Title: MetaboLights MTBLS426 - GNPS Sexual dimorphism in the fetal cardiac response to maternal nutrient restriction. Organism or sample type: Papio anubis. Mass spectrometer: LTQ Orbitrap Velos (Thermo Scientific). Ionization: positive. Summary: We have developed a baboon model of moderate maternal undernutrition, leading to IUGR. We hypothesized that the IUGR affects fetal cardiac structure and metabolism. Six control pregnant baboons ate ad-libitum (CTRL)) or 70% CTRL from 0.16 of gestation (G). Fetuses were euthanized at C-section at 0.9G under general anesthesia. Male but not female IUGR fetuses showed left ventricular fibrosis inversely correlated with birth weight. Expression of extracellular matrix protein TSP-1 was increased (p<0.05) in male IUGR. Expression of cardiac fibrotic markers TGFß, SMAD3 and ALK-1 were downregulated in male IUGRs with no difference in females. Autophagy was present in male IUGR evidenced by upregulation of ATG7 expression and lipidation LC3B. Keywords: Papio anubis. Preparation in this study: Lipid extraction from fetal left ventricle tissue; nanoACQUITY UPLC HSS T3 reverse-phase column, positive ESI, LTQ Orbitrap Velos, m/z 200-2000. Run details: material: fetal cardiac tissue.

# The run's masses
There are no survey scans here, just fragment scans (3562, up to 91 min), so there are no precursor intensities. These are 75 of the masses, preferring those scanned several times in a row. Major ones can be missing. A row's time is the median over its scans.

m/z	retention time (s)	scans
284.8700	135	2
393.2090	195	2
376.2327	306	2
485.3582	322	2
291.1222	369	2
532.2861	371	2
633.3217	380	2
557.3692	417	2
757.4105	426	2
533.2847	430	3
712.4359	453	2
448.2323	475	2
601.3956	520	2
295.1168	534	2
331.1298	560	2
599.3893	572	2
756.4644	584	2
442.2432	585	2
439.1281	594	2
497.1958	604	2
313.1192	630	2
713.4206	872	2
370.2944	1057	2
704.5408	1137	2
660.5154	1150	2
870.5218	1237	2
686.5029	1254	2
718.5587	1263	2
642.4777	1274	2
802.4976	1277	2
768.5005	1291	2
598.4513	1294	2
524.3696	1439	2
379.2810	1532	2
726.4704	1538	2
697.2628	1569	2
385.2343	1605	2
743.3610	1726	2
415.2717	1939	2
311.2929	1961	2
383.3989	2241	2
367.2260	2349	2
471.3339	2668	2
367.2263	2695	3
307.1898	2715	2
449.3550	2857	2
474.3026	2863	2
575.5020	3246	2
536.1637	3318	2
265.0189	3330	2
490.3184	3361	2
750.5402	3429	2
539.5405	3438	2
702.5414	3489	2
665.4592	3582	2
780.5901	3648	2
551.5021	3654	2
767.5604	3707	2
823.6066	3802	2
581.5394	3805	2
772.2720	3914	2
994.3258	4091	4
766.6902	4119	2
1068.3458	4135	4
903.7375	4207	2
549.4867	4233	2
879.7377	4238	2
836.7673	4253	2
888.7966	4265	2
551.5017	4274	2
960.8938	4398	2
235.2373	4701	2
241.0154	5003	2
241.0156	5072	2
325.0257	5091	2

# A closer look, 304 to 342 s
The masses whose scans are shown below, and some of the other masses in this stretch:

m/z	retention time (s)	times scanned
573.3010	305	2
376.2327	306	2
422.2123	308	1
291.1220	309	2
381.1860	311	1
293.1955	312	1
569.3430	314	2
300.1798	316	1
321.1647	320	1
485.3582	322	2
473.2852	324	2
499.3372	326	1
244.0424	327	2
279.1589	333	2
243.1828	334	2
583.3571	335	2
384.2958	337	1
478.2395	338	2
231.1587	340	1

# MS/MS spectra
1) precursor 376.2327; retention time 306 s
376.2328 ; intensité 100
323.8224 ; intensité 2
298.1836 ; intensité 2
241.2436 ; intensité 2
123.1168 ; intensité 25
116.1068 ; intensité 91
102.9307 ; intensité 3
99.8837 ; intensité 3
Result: By mass alone: 123.1168 C9H15+, 116.1068 C6H14NO+. Tentative formulas, best first: C18H34NO7+ 0.43.

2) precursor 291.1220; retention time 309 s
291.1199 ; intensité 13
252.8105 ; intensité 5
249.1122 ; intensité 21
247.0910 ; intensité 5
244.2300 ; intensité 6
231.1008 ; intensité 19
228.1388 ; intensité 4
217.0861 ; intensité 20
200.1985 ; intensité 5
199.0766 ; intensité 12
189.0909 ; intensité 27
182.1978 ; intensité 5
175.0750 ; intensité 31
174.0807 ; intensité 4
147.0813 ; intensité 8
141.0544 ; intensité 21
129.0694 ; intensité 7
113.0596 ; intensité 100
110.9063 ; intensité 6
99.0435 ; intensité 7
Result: Ion formula C16H19O5+; adduct and structure open.
Annotated peaks:
291.1199 C16H19O5+ precursor
249.1122 C14H17O4+ loss of C2H2O
231.1008 C14H15O3+ loss of C2H4O2
217.0861 C13H13O3+ loss of C3H6O2
189.0909 C12H13O2+ loss of C4H6O3
175.0750 C11H11O2+ loss of C5H8O3
141.0544 C7H9O3+ loss of C9H10O2
129.0694 C10H9+ loss of C6H10O5
113.0596 C6H9O2+ loss of C10H10O3
99.0435 C5H7O2+ loss of C11H12O3

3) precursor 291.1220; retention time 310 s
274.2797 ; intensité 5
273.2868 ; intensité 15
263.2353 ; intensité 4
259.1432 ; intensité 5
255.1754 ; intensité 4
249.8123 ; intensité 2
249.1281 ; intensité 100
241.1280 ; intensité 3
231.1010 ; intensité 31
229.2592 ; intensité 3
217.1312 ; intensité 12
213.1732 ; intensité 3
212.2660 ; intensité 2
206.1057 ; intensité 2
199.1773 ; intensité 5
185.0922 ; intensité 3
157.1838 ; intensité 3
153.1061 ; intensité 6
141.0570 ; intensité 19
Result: Ion formula C16H19O5+; adduct and structure open. This scan alone may not settle the call. Much of the strong signal is not assigned to this ion.

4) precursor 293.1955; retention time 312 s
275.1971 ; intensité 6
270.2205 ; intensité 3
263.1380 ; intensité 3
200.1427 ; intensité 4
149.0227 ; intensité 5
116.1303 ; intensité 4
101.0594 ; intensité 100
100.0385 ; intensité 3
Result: Likely formula C14H28O6 ([M+H]+, ion C14H29O6+).
Annotated peaks:
101.0594 C5H9O2+ loss of C9H20O4

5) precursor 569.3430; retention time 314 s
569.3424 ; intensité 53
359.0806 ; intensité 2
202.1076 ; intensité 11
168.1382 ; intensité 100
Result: By mass alone: 168.1382 C10H18NO+. Tentative formulas, best first: C29H49N2O9+ 0.09.

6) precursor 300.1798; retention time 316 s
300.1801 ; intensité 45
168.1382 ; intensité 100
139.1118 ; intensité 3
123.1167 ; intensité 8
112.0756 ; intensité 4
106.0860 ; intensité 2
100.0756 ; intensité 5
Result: Ion formula probably C15H26NO5+.
Annotated peaks:
300.1801 C15H26NO5+ precursor
168.1382 C10H18NO+ loss of C5H8O4
123.1167 C9H15+ loss of C6H11NO5
100.0756 C5H10NO+

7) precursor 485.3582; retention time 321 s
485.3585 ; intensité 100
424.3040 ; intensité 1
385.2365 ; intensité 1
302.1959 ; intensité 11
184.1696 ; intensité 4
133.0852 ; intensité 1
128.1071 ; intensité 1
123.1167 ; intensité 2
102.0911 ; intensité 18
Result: [M+H]+ of C26H48N2O6, probably CC1(C)CC(OC(=O)CCC(=O)OC2CC(C)(C)N(CCO)C(C)(C)C2)CC(C)(C)N1CCO. Likely class: Piperidines.
Annotated peaks:
485.3585 C26H49N2O6+ precursor
302.1959 C15H28NO5+ (piece *OC(=O)CCC(=O)OC1CC(C)(C)N(CCO)C(C)(C)C1)
184.1696 C11H22NO+ (piece *C1CC(C)(C)N(CCO)C(C)(C)C1)
128.1071 C7H14NO+
123.1167 C9H15+
102.0911 C5H12NO+
Chance of each structure for C26H48N2O6 [M+H]+:
CC1(C)CC(OC(=O)CCC(=O)OC2CC(C)(C)N(CCO)C(C)(C)C2)CC(C)(C)N1CCO: 71%
CCON1C(C)(C)CC(OC(=O)CCC(=O)OC2CC(C)(C)N(OCC)C(C)(C)C2)CC1(C)C: 4%
not listed: 25%

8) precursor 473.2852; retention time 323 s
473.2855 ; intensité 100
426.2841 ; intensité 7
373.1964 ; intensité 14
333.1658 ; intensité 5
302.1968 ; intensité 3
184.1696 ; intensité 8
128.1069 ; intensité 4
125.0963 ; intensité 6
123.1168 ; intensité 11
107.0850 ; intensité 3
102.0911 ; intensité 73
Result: Ion formula probably C23H41N2O8+.
Annotated peaks:
473.2855 C23H41N2O8+ precursor
373.1964 C17H29N2O7+ loss of C6H12O
333.1658 C14H25N2O7+ loss of C9H16O
302.1968 C15H28NO5+ loss of C8H13NO3
184.1696 C11H22NO+
128.1069 C7H14NO+
125.0963 C8H13O+
123.1168 C9H15+
107.0850 C8H11+
102.0911 C5H12NO+

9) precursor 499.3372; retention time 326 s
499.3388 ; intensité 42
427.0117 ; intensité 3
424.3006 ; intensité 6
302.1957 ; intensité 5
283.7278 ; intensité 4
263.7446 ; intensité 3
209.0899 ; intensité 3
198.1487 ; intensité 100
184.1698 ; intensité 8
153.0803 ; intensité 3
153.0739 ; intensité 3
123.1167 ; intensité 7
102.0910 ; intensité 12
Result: By mass alone: 123.1167 C9H15+. Tentative formulas, best first: C26H47N2O7+ 0.38.

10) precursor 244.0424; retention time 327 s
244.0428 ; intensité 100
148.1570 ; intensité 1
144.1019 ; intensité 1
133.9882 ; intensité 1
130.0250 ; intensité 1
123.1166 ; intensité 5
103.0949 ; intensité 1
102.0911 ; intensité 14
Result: Not annotated.

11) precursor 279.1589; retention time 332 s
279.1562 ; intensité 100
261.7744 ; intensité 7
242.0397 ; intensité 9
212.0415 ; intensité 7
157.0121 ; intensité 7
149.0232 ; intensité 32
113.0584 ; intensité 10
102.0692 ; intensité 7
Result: Likely formula C16H22O4 ([M+H]+, ion C16H23O4+).

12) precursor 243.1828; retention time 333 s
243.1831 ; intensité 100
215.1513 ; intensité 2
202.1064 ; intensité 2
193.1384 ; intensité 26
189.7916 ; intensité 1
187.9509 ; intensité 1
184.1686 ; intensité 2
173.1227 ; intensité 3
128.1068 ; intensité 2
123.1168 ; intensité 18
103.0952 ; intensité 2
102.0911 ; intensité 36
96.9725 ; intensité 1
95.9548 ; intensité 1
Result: By mass alone: 123.1168 C9H15+, 102.0911 C5H12NO+.

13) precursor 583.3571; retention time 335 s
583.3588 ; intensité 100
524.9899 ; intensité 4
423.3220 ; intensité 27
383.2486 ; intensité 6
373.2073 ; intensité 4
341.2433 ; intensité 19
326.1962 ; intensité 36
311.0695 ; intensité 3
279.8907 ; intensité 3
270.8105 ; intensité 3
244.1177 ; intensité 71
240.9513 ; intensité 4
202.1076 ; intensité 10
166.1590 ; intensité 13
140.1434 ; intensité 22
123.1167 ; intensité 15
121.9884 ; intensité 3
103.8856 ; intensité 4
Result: Tentative formulas, best first: C30H51N2O9+ 0.53. Under C30H51N2O9+: fragment formulas: 423.3220 C24H43N2O4+, 341.2433 C18H33N2O4+, 326.1962 C17H28NO5+, 244.1177 C11H18NO5+, 202.1076 C9H16NO4+, 166.1590 C11H20N+, 140.1434 C9H18N+, 123.1167 C9H15+.

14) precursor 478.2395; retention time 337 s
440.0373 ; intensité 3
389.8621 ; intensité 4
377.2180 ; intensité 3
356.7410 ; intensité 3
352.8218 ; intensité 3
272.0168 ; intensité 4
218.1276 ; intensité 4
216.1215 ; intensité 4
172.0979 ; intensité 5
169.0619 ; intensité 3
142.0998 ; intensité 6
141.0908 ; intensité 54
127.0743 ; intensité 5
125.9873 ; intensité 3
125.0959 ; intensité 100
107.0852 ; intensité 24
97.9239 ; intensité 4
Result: By mass alone: 141.0908 C8H13O2+, 125.0959 C8H13O+, 107.0852 C8H11+.

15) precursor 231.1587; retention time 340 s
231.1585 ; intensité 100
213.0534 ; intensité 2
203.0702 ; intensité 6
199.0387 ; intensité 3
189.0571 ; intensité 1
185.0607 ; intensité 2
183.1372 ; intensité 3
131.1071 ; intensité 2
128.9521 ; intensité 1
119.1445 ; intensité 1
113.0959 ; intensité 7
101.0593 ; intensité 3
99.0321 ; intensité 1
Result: Ion formula probably C12H23O4+.

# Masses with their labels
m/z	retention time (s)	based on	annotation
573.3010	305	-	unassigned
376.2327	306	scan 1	unassigned
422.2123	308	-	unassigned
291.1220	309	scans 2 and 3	C16H19O5+
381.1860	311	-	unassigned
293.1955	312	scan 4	probably C14H28O6 [M+H]+
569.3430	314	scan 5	unassigned
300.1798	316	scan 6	tentatively C15H26NO5+
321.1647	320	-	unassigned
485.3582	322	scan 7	likely CC1(C)CC(OC(=O)CCC(=O)OC2CC(C)(C)N(CCO)C(C)(C)C2)CC(C)(C)N1CCO, C26H48N2O6 [M+H]+, usually a lab contaminant
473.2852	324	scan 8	tentatively C23H41N2O8+
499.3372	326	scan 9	unassigned
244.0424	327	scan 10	unassigned
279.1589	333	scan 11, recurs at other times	probably C16H22O4 [M+H]+ (perhaps background, or a peak's tail)
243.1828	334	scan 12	unassigned
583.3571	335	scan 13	unassigned
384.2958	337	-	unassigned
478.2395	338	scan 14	unassigned
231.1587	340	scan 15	tentatively C12H23O4+